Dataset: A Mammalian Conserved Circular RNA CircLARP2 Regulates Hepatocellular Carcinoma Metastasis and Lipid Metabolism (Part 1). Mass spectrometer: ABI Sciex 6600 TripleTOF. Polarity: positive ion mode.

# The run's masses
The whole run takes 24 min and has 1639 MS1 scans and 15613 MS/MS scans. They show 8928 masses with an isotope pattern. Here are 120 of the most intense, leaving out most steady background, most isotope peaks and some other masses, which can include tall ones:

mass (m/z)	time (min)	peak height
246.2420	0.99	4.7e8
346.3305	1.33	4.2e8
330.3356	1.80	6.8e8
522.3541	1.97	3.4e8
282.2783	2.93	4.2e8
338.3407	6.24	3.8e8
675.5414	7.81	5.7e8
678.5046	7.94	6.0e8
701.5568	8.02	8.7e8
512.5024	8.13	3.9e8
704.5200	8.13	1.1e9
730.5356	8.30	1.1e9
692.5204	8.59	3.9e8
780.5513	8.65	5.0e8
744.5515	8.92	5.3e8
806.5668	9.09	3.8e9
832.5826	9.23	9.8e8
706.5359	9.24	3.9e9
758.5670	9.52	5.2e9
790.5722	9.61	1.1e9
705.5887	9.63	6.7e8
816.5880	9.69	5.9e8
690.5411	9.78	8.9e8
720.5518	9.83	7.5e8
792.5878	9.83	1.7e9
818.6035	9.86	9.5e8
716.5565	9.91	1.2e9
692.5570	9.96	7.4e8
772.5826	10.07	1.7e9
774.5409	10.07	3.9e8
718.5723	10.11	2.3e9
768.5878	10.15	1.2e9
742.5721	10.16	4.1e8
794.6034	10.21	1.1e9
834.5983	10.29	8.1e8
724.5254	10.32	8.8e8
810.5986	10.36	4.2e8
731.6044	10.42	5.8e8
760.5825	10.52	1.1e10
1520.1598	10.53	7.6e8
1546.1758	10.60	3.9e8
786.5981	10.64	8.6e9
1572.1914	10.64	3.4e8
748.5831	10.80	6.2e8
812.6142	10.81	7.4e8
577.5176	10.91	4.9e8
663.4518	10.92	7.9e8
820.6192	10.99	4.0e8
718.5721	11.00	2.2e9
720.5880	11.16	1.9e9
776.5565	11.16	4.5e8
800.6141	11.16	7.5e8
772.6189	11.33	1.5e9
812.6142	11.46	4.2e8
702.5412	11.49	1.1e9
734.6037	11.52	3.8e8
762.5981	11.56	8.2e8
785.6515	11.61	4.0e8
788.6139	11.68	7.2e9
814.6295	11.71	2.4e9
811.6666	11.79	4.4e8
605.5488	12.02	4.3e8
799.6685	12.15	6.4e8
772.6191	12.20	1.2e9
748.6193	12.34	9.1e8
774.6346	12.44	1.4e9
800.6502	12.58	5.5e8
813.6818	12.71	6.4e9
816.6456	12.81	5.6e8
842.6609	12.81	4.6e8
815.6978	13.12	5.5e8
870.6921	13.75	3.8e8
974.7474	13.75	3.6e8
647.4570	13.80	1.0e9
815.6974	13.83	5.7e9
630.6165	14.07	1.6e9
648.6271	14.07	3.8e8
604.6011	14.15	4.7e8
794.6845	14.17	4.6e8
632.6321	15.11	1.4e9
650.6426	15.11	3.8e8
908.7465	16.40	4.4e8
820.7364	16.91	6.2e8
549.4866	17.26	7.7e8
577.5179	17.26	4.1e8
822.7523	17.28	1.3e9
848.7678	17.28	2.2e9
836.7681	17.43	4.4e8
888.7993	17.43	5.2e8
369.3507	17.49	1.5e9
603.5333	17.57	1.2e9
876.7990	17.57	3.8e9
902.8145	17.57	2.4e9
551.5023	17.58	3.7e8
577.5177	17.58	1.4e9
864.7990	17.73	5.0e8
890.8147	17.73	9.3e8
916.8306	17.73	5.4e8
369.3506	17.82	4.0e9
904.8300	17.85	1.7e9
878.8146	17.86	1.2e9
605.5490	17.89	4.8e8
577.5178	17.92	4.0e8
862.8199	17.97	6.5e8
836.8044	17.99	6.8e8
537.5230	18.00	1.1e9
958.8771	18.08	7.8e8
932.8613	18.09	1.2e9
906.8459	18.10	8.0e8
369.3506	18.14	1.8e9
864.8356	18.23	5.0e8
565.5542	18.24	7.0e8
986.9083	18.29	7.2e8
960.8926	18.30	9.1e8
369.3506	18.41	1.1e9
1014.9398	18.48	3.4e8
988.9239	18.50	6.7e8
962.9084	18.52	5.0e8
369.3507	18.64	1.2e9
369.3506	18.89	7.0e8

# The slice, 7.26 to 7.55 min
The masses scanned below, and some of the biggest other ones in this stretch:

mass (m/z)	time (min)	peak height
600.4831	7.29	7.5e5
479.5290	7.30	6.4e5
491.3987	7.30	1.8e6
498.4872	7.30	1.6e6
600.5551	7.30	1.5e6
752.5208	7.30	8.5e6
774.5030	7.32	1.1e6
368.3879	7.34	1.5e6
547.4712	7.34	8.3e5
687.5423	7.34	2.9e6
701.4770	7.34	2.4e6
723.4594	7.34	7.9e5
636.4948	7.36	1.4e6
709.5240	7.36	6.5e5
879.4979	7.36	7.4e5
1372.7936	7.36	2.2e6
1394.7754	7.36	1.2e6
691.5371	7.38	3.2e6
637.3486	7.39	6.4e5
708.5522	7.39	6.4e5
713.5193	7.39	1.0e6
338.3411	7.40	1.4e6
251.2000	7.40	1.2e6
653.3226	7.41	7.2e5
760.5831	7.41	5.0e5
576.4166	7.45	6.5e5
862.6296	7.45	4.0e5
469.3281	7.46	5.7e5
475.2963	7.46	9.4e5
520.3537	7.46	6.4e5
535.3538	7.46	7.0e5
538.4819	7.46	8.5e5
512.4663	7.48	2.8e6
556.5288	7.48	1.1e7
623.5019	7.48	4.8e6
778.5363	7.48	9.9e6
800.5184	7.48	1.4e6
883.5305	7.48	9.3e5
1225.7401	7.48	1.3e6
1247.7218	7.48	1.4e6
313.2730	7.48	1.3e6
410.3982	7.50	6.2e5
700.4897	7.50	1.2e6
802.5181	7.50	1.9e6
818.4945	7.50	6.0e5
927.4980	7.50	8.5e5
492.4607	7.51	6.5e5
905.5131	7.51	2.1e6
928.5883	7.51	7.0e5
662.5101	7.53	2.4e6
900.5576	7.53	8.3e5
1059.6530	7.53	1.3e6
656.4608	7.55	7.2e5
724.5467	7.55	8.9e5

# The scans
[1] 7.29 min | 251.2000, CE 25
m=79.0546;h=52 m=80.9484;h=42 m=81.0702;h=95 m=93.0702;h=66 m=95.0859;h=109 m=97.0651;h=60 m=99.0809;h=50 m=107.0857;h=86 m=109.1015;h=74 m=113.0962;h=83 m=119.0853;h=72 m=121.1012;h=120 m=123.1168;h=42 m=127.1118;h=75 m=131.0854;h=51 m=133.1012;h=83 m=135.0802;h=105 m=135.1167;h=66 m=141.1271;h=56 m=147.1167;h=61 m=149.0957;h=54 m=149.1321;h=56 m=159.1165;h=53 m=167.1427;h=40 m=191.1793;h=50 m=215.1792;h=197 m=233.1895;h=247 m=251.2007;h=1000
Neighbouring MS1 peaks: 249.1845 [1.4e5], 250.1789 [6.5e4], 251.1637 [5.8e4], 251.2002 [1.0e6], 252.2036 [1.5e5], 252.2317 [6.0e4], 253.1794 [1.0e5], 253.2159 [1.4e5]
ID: Composition C16H27O2+; not identified further.
Annotated peaks: 251.2007 = precursor; 233.1895 = C16H25O+ (loss of H2O); 215.1792 = C16H23+ (loss of 2 H2O); 191.1793 = C14H23+ (loss of C2H4O2); 167.1427 = C11H19O+ (loss of C5H8O); 149.1321 = C11H17+; 149.0957 = C10H13O+; 147.1167 = C11H15+; 141.1271 = C9H17O+; 135.1167 = C10H15+; 135.0802 = C9H11O+; 133.1012 = C10H13+; 131.0854 = C10H11+; 127.1118 = C8H15O+; 123.1168 = C9H15+; 121.1012 = C9H13+; 119.0853 = C9H11+; 113.0962 = C7H13O+; 109.1015 = C8H13+; 107.0857 = C8H11+; 99.0809 = C6H11O+; 97.0651 = C6H9O+; 95.0859 = C7H11+; 93.0702 = C7H9+; 81.0702 = C6H9+; 79.0546 = C6H7+

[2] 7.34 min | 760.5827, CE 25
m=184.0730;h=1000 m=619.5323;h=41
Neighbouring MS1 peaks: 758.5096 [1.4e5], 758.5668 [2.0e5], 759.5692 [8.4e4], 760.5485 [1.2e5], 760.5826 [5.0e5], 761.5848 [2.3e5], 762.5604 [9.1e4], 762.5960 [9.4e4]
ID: phosphatidylcholine; PC 34:1; C42H82NO8P; [M+H]+.
Annotated peaks: 184.0730 = C5H15NO4P+

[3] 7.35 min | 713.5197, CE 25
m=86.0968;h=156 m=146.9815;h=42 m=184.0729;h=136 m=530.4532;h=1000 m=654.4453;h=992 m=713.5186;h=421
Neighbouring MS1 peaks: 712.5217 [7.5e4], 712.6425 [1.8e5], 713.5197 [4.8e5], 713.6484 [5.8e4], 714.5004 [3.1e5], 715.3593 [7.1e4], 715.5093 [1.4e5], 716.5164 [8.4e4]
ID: Likely formula C37H75N2O7P ([M+Na]+, ion C37H75N2NaO7P+).
Annotated peaks: 713.5186 = precursor; 654.4453 = C34H66NNaO7P+ (loss of C3H9N); 530.4532 = C32H61NNaO3+; 146.9815 = C2H5NaO4P+; 86.0968 = C5H12N+

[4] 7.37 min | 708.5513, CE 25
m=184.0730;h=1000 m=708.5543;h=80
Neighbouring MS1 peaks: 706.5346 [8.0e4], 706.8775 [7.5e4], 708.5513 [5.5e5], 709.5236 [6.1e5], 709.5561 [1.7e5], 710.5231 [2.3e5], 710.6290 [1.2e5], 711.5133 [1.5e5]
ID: Ranked ion formulas (unconfirmed): C38H79NO8P+ 0.51. The first would be C38H78NO8P as [M+H]+.

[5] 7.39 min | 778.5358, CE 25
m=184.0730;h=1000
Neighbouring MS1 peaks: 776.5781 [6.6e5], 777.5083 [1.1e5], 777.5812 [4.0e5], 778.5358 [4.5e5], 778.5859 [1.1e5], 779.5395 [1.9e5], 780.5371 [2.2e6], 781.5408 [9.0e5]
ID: Likely formula C44H76NO8P ([M+H]+, ion C44H77NO8P+).
Annotated peaks: 184.0730 = C5H15NO4P+

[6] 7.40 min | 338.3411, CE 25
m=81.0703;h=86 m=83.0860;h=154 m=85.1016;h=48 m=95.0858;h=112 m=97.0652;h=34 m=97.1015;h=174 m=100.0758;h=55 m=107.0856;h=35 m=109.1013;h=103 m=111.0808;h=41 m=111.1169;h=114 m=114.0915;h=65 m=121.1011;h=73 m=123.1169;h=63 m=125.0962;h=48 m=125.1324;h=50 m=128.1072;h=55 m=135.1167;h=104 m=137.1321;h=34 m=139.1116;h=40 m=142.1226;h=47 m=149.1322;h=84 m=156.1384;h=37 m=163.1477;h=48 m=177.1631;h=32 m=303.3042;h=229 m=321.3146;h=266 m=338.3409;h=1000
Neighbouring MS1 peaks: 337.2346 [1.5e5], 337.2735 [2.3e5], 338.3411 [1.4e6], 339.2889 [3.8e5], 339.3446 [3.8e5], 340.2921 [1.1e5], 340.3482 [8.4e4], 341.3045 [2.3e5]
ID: Likely formula C22H43NO ([M+H]+, ion C22H44NO+). Likely class: Fatty Acyls.
Annotated peaks: 338.3409 = precursor; 321.3146 = C22H41O+ (loss of NH3); 303.3042 = C22H39+ (loss of H2O + NH3); 177.1631 = C13H21+; 163.1477 = C12H19+; 156.1384 = C9H18NO+; 149.1322 = C11H17+; 142.1226 = C8H16NO+; 139.1116 = C9H15O+; 137.1321 = C10H17+; 135.1167 = C10H15+; 128.1072 = C7H14NO+; 125.1324 = C9H17+; 125.0962 = C8H13O+; 123.1169 = C9H15+; 121.1011 = C9H13+; 114.0915 = C6H12NO+; 111.1169 = C8H15+; 111.0808 = C7H11O+; 109.1013 = C8H13+; 107.0856 = C8H11+; 100.0758 = C5H10NO+; 97.1015 = C7H13+; 97.0652 = C6H9O+; 95.0858 = C7H11+; 85.1016 = C6H13+; 83.0860 = C6H11+; 81.0703 = C6H9+

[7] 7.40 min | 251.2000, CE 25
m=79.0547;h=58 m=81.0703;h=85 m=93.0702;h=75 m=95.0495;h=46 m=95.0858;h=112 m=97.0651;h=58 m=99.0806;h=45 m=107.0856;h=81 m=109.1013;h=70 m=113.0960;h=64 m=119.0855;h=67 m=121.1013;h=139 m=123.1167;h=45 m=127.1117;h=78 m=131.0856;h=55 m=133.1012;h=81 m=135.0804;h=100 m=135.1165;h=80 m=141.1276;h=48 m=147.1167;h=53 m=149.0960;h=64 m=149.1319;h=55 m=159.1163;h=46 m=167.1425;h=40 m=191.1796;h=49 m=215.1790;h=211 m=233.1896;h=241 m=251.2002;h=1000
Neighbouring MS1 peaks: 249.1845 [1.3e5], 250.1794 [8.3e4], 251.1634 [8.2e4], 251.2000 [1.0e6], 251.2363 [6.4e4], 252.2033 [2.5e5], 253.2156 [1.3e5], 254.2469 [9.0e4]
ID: Composition C16H27O2+; not identified further.
Annotated peaks: 251.2002 = precursor; 233.1896 = C16H25O+ (loss of H2O); 215.1790 = C16H23+ (loss of 2 H2O); 191.1796 = C14H23+ (loss of C2H4O2); 167.1425 = C11H19O+ (loss of C5H8O); 149.1319 = C11H17+; 149.0960 = C10H13O+; 147.1167 = C11H15+; 141.1276 = C9H17O+; 135.1165 = C10H15+; 135.0804 = C9H11O+; 133.1012 = C10H13+; 131.0856 = C10H11+; 127.1117 = C8H15O+; 123.1167 = C9H15+; 121.1013 = C9H13+; 119.0855 = C9H11+; 113.0960 = C7H13O+; 109.1013 = C8H13+; 107.0856 = C8H11+; 99.0806 = C6H11O+; 97.0651 = C6H9O+; 95.0858 = C7H11+; 95.0495 = C6H7O+; 93.0702 = C7H9+; 81.0703 = C6H9+; 79.0547 = C6H7+

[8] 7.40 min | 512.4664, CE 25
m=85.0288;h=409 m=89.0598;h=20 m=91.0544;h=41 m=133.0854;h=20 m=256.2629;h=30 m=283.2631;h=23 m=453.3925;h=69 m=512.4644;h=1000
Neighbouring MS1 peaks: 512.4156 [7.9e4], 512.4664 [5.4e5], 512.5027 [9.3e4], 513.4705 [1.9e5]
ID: acylcarnitine; CAR 24:0; C31H61NO4; [M+H]+.
Annotated peaks: 512.4644 = precursor; 283.2631 = C18H35O2+; 256.2629 = C16H34NO+; 91.0544 = C7H7+; 85.0288 = C4H5O2+

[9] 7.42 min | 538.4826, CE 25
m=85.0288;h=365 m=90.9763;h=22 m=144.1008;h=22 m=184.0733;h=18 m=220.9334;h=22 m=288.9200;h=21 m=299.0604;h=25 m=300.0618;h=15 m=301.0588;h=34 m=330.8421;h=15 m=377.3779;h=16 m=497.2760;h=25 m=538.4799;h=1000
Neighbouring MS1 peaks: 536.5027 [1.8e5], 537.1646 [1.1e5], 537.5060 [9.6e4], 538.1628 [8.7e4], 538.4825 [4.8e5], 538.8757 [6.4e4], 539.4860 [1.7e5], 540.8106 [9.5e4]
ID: acylcarnitine; CAR 26:1; C33H63NO4; [M+H]+. The chain is known only by its carbons and double bonds.
Annotated peaks: 538.4799 = precursor; 377.3779 = C26H49O+; 85.0288 = C4H5O2+

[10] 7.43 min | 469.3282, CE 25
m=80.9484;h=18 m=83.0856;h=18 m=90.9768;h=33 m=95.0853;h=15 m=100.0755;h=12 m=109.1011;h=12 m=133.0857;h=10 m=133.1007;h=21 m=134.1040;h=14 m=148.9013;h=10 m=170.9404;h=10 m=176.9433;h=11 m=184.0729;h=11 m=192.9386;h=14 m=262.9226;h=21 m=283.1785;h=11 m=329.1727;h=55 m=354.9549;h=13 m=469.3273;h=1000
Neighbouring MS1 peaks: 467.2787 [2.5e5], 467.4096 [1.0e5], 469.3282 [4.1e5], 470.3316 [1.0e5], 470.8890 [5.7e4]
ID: Ion formula probably C28H46NaO4+. A better scan would help confirm this.

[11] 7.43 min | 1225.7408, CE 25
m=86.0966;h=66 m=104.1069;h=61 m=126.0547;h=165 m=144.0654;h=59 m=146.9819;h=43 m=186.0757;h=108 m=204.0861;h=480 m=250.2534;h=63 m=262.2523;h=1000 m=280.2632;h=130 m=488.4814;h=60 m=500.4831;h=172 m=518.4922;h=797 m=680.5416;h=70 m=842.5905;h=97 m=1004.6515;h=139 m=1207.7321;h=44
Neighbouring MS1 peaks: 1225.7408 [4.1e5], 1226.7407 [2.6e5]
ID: Likely formula C60H108N2O23 ([M+H]+, ion C60H109N2O23+).
Annotated peaks: 1207.7321 = C60H107N2O22+ (loss of H2O); 1004.6515 = C52H94NO17+; 518.4922 = C34H64NO2+; 500.4831 = C34H62NO+; 488.4814 = C33H62NO+; 280.2632 = C18H34NO+; 262.2523 = C18H32N+; 250.2534 = C17H32N+; 204.0861 = C8H14NO5+; 186.0757 = C8H12NO4+; 144.0654 = C6H10NO3+; 126.0547 = C6H8NO2+; 104.1069 = C5H14NO+; 86.0966 = C5H12N+

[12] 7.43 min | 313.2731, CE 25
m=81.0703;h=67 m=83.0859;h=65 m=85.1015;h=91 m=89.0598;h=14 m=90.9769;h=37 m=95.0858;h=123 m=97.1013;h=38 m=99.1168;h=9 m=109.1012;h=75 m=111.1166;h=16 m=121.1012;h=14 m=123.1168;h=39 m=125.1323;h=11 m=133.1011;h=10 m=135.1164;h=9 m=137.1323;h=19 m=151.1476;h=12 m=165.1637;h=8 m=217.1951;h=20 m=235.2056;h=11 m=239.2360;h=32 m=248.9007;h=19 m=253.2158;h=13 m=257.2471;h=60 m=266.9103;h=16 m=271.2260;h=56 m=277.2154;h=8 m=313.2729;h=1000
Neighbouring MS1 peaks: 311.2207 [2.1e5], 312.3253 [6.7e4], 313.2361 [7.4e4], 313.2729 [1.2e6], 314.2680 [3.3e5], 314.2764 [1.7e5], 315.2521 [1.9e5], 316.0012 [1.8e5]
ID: Composition C19H37O3+; not identified further.
Annotated peaks: 313.2729 = precursor; 271.2260 = C16H31O3+ (loss of C3H6); 257.2471 = C16H33O2+ (loss of C3H4O); 253.2158 = C16H29O2+ (loss of C3H8O); 235.2056 = C16H27O+; 217.1951 = C16H25+; 165.1637 = C12H21+; 151.1476 = C11H19+; 137.1323 = C10H17+; 135.1164 = C10H15+; 133.1011 = C10H13+; 125.1323 = C9H17+; 123.1168 = C9H15+; 121.1012 = C9H13+; 111.1166 = C8H15+; 109.1012 = C8H13+; 99.1168 = C7H15+; 97.1013 = C7H13+; 95.0858 = C7H11+; 85.1015 = C6H13+; 83.0859 = C6H11+; 81.0703 = C6H9+

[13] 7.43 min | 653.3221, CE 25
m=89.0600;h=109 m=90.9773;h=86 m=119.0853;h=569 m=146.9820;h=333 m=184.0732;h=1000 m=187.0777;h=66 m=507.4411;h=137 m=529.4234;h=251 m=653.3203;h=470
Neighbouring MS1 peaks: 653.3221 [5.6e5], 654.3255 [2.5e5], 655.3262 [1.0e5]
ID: Small ions: 119.0853 C9H11+, 89.0600 C4H9O2+.

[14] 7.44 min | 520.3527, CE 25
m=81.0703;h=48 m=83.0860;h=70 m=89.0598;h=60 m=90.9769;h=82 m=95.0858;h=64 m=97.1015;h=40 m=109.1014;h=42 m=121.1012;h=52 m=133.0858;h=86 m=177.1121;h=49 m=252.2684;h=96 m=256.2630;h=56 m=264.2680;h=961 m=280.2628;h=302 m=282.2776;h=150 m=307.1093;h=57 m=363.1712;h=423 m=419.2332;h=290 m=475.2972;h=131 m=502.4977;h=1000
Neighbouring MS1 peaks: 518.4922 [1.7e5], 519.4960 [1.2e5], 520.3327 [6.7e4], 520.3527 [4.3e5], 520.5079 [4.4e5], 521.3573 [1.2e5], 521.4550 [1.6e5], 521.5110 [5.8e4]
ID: Small ions: 133.0858 C6H13O3+, 121.1012 C9H13+, 95.0858 C7H11+, 89.0598 C4H9O2+, 83.0860 C6H11+. The spectrum may be mixed.

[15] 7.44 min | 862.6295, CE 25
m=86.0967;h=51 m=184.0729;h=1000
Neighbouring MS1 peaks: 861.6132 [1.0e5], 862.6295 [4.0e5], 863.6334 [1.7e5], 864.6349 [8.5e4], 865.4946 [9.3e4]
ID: Fragments are those of a phosphatidylcholine. Mass fits PC 42:6, C50H88NO8P, as [M+H]+. Only the total of carbons and double bonds is known.
Annotated peaks: 184.0729 = C5H15NO4P+; 86.0967 = C5H12N+

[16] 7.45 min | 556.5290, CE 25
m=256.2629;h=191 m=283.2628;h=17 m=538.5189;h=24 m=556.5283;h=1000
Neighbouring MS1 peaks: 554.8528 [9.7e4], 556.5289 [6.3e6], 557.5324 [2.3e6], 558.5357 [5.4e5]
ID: Composition C34H70NO4+; not identified further.
Annotated peaks: 556.5283 = precursor; 538.5189 = C34H68NO3+ (loss of H2O); 283.2628 = C18H35O2+; 256.2629 = C16H34NO+

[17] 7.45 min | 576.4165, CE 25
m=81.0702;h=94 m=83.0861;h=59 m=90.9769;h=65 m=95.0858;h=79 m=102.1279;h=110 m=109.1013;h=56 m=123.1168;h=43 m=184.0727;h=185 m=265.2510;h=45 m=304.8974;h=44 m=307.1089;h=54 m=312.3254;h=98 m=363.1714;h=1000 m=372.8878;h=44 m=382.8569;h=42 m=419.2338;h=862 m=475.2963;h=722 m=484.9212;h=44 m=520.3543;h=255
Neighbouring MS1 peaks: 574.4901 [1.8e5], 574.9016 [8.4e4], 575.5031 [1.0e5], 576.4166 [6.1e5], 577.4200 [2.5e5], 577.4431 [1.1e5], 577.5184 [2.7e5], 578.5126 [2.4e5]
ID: Neutral losses: C4H8 to 520.3543. Small ions: 109.1013 C8H13+, 102.1279 C6H16N+, 95.0858 C7H11+, 83.0861 C6H11+, 81.0702 C6H9+. Ranked ion formulas (unconfirmed): C34H59NO4P+ 0.46.

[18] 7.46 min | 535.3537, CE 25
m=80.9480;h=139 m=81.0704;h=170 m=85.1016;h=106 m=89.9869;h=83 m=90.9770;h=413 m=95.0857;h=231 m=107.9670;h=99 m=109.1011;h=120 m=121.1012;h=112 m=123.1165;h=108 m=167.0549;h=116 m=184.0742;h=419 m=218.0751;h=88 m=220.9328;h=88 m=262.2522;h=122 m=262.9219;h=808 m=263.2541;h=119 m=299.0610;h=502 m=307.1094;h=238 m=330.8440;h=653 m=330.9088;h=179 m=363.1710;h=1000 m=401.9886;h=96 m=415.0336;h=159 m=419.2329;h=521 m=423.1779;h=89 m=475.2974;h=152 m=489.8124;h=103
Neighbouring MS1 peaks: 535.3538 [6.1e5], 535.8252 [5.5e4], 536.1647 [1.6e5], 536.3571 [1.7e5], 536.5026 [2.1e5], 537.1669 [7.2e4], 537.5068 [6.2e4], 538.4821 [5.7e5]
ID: Small ions: 123.1165 C9H15+, 121.1012 C9H13+, 109.1011 C8H13+, 95.0857 C7H11+, 85.1016 C6H13+, 81.0704 C6H9+.

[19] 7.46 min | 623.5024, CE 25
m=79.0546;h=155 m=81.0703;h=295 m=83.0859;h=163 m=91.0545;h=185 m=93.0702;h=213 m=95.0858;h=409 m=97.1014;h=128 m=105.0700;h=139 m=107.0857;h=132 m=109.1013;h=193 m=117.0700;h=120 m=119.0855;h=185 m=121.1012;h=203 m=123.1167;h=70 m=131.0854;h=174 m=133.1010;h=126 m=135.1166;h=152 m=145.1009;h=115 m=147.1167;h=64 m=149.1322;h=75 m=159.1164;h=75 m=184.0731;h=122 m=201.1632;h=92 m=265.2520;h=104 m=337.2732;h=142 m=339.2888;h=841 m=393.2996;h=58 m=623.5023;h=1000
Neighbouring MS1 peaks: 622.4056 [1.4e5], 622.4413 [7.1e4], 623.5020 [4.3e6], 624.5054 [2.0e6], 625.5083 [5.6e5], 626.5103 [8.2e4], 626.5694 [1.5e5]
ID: Composition C41H67O4+; not identified further. Likely class: Glycerolipids.
Annotated peaks: 623.5023 = precursor; 393.2996 = C24H41O4+; 339.2888 = C21H39O3+; 337.2732 = C21H37O3+; 265.2520 = C18H33O+; 201.1632 = C15H21+; 159.1164 = C12H15+; 149.1322 = C11H17+; 147.1167 = C11H15+; 145.1009 = C11H13+; 135.1166 = C10H15+; 133.1010 = C10H13+; 131.0854 = C10H11+; 123.1167 = C9H15+; 121.1012 = C9H13+; 119.0855 = C9H11+; 117.0700 = C9H9+; 109.1013 = C8H13+; 107.0857 = C8H11+; 105.0700 = C8H9+; 97.1014 = C7H13+; 95.0858 = C7H11+; 93.0702 = C7H9+; 91.0545 = C7H7+; 83.0859 = C6H11+; 81.0703 = C6H9+; 79.0546 = C6H7+

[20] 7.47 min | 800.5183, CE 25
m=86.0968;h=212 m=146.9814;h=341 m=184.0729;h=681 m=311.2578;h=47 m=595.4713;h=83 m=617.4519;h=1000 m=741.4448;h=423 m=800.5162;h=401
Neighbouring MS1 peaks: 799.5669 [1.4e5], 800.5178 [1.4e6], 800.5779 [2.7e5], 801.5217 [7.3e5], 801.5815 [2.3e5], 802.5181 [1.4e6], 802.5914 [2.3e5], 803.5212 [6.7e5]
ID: Elutes with scan 5, and together they fit one molecule, C44H76NO8P, as [M+H]+ there and [M+Na]+ here. So this ion is probably C44H76NNaO8P+.
Annotated peaks: 800.5162 = precursor; 741.4448 = C41H67NaO8P+ (loss of C3H9N); 617.4519 = C32H67NaO7P+; 311.2578 = C19H35O3+; 146.9814 = C2H5NaO4P+; 86.0968 = C5H12N+

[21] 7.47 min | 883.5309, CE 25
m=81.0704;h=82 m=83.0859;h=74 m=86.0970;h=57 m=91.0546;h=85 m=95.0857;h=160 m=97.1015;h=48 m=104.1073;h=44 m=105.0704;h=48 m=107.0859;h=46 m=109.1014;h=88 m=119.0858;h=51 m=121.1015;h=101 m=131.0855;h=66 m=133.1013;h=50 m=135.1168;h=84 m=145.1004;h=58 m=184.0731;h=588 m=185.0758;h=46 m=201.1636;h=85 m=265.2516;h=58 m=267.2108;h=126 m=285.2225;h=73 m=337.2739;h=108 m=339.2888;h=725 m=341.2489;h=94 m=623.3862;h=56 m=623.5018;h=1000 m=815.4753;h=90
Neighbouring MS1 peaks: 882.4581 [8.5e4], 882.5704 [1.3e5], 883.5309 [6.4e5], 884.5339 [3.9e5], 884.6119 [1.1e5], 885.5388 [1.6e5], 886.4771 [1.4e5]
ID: Small ions: 135.1168 C10H15+, 133.1013 C10H13+, 131.0855 C10H11+, 121.1015 C9H13+, 119.0858 C9H11+, 109.1014 C8H13+, 95.0857 C7H11+, 91.0546 C7H7+, 83.0859 C6H11+, 81.0704 C6H9+.

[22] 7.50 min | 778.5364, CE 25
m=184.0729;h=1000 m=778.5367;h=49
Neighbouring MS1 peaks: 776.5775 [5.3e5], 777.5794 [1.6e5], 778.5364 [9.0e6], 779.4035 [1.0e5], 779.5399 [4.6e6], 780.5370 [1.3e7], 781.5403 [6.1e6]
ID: Likely formula C44H76NO8P ([M+H]+, ion C44H77NO8P+).
Annotated peaks: 778.5367 = precursor; 184.0729 = C5H15NO4P+

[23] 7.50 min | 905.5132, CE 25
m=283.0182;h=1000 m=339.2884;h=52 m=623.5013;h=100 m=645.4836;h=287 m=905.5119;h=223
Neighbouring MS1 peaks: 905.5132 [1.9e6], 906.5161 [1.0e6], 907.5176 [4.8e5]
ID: [M+Na]+ of PI 38:6, C47H79O13P.
Annotated peaks: 905.5119 = precursor; 283.0182 = C6H13NaO9P+

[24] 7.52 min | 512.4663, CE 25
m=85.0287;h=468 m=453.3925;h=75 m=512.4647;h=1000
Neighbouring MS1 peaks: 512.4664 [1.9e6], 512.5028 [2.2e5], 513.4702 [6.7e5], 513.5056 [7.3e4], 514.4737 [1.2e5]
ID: [M+H]+ of CAR 24:0, C31H61NO4 (rule-based lipid annotation).
Annotated peaks: 512.4647 = precursor; 85.0287 = C4H5O2+

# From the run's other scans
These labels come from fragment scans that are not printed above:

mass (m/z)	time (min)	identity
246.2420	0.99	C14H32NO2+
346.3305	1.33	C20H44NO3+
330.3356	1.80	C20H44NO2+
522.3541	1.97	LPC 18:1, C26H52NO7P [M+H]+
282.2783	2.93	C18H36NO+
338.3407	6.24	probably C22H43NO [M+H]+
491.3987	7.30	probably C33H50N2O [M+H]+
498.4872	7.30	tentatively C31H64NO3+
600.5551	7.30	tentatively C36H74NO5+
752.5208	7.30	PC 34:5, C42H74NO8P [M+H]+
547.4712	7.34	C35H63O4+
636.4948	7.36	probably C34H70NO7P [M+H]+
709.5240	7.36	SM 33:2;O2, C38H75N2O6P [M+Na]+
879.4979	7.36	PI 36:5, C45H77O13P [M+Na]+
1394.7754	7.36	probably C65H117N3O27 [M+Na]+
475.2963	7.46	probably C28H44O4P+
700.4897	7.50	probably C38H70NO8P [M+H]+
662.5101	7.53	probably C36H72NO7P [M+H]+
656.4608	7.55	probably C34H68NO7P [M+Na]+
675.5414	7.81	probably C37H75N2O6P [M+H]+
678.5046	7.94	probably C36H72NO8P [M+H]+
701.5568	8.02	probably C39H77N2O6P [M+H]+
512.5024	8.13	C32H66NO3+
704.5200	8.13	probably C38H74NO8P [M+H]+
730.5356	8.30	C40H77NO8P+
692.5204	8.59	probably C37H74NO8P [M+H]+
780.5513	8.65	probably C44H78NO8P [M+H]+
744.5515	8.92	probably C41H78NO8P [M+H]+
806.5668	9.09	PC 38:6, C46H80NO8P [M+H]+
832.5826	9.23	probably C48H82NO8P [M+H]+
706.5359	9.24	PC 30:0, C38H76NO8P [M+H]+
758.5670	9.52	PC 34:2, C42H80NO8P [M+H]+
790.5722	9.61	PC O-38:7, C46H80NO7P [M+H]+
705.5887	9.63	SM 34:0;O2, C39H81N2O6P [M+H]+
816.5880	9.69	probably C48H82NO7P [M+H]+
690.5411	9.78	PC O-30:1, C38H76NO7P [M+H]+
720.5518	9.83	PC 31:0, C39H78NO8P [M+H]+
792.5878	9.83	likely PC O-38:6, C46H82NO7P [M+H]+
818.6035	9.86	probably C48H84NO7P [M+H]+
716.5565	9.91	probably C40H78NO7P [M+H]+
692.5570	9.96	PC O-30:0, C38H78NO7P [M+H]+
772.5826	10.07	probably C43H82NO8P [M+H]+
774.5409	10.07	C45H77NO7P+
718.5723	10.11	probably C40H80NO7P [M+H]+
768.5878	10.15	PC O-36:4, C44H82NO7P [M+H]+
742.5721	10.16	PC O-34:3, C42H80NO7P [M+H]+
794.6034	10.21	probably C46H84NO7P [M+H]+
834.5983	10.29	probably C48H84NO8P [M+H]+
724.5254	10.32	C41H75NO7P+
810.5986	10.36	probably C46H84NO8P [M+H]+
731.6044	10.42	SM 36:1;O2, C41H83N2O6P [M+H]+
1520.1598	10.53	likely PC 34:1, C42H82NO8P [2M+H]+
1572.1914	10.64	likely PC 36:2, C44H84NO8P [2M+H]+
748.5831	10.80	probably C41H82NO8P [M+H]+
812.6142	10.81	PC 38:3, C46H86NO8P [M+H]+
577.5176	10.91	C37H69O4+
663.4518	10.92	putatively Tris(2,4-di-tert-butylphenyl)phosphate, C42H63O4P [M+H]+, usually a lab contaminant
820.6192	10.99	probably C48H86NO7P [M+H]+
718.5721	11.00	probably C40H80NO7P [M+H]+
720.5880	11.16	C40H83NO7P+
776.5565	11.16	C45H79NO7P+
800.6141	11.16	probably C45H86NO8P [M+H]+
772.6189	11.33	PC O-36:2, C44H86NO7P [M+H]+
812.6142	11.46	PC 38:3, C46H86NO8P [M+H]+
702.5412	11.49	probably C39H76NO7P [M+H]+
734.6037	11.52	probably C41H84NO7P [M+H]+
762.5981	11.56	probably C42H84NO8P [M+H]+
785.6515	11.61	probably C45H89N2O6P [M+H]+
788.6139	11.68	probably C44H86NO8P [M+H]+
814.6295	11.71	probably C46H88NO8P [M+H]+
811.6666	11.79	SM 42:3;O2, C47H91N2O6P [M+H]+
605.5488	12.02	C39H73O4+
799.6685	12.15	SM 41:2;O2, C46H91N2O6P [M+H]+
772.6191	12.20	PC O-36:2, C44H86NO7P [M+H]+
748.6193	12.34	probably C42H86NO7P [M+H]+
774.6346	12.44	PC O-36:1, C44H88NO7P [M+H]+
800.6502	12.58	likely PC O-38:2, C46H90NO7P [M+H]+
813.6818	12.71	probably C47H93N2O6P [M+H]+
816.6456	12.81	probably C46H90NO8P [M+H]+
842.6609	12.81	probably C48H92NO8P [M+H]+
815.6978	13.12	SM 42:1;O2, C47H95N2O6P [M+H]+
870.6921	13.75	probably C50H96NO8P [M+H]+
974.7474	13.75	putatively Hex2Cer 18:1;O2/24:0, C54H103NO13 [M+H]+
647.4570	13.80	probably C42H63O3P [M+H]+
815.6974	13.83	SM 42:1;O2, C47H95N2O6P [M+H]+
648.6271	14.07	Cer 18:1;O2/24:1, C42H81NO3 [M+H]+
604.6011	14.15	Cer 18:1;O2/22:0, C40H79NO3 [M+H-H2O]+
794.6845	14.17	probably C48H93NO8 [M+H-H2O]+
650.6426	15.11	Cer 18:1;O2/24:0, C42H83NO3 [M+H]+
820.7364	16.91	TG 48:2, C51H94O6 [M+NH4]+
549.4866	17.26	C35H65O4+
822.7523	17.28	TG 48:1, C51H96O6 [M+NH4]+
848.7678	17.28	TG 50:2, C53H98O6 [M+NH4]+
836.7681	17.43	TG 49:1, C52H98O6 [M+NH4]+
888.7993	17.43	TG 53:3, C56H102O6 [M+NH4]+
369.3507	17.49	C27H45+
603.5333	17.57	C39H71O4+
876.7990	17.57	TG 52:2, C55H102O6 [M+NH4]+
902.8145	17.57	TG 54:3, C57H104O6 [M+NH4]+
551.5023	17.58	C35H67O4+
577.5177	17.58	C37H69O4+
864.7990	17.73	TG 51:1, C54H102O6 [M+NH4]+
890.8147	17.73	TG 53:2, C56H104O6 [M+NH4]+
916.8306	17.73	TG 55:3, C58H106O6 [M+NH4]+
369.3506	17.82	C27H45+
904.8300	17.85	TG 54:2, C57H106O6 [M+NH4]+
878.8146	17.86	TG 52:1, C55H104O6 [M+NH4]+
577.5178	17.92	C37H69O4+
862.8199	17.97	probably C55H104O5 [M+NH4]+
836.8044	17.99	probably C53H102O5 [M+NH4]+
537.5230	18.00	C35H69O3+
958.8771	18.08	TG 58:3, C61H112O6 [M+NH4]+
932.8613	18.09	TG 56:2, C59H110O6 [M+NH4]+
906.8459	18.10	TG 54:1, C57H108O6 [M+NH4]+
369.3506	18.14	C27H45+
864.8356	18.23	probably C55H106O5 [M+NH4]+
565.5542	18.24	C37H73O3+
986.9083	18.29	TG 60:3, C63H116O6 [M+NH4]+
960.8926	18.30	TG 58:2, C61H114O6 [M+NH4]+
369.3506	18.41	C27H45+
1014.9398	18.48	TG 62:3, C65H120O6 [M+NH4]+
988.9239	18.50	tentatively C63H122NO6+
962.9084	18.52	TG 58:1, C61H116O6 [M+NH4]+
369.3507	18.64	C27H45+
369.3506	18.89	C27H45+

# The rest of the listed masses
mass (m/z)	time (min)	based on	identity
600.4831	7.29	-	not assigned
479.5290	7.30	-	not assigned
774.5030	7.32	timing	probably [M+Na]+ of the molecule that gives 752.5208 (PC 34:5)
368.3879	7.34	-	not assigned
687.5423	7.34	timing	probably [M+H]+ of the molecule that gives 709.5240 (SM 33:2;O2)
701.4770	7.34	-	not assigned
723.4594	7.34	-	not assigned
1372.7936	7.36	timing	probably [M+H]+ of the molecule that gives 1394.7754 (C65H117N3O27)
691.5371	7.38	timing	probably [M+H]+ of the molecule that gives 713.5193 (C37H75N2O7P)
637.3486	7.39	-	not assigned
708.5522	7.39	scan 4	not assigned
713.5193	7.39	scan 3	probably C37H75N2O7P [M+Na]+
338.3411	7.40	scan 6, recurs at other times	probably C22H43NO [M+H]+ (perhaps background, or a peak's tail)
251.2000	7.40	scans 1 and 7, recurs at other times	C16H27O2+ (perhaps background, or a peak's tail)
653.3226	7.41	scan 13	not assigned
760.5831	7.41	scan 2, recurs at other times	PC 34:1, C42H82NO8P [M+H]+ (perhaps background, or a peak's tail)
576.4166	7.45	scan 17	not assigned
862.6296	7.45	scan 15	PC 42:6, C50H88NO8P [M+H]+
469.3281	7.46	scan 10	tentatively C28H46NaO4+
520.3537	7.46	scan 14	not assigned
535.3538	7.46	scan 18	not assigned
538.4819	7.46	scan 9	CAR 26:1, C33H63NO4 [M+H]+
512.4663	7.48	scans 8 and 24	CAR 24:0, C31H61NO4 [M+H]+
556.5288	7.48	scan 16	C34H70NO4+
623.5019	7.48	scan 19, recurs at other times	C41H67O4+ (perhaps background, or a peak's tail)
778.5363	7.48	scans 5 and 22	probably C44H76NO8P [M+H]+
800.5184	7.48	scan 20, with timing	probably [M+Na]+ of the molecule that gives 778.5363 (C44H76NO8P)
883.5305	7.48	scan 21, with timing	probably [M+H]+ of the molecule that gives 905.5131 (PI 38:6)
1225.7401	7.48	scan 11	probably C60H108N2O23 [M+H]+
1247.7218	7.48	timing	probably [M+Na]+ of the molecule that gives 1225.7401 (C60H108N2O23)
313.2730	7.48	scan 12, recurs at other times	C19H37O3+ (perhaps background, or a peak's tail)
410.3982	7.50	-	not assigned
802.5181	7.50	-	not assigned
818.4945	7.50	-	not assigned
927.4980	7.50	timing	probably [M+2Na-H]+ of the molecule that gives 905.5131 (PI 38:6)
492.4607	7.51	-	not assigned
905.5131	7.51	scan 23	PI 38:6, C47H79O13P [M+Na]+
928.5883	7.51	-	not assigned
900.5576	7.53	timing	probably [M+NH4]+ of the molecule that gives 905.5131 (PI 38:6)
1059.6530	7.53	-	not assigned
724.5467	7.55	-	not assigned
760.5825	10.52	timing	probably [M+H]+ of the molecule that gives 1520.1598 (likely PC 34:1)
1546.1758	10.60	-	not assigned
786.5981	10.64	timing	probably [M+H]+ of the molecule that gives 1572.1914 (likely PC 36:2)
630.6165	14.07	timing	probably [M+H-H2O]+ of the molecule that gives 648.6271 (Cer 18:1;O2/24:1)
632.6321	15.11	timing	probably [M+H-H2O]+ of the molecule that gives 650.6426 (Cer 18:1;O2/24:0)
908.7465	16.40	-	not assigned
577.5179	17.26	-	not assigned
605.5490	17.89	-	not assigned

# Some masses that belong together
- At 7.30 min, 2 masses probably come from one molecule, PC 34:5 (C42H74NO8P): 752.5208 [M+H]+ and 774.5030 [M+Na]+.
- At 7.36 min, 2 masses probably come from one molecule, SM 33:2;O2 (C38H75N2O6P): 709.5240 [M+Na]+ and 687.5423 [M+H]+.
- At 7.36 min, 2 masses probably come from one molecule, C65H117N3O27: 1394.7754 [M+Na]+ and 1372.7936 [M+H]+.
- At 7.39 min, 2 masses probably come from one molecule, C37H75N2O7P: 713.5193 [M+Na]+ and 691.5371 [M+H]+.
- At 7.48 min, 2 masses probably come from one molecule, C44H76NO8P: 778.5363 [M+H]+ and 800.5184 [M+Na]+.
- At 7.48 min, 2 masses probably come from one molecule, C60H108N2O23: 1225.7401 [M+H]+ and 1247.7218 [M+Na]+.
- At 7.51 min, 4 masses probably come from one molecule, PI 38:6 (C47H79O13P): 905.5131 [M+Na]+, 883.5305 [M+H]+, 900.5576 [M+NH4]+ and 927.4980 [M+2Na-H]+.
- At 10.53 min, 2 masses probably come from one molecule, likely PC 34:1 (C42H82NO8P): 1520.1598 [2M+H]+ and 760.5825 [M+H]+.
- At 10.64 min, 2 masses probably come from one molecule, likely PC 36:2 (C44H84NO8P): 1572.1914 [2M+H]+ and 786.5981 [M+H]+.
- At 14.07 min, 2 masses probably come from one molecule, Cer 18:1;O2/24:1 (C42H81NO3): 648.6271 [M+H]+ and 630.6165 [M+H-H2O]+.
- At 15.11 min, 2 masses probably come from one molecule, Cer 18:1;O2/24:0 (C42H83NO3): 650.6426 [M+H]+ and 632.6321 [M+H-H2O]+.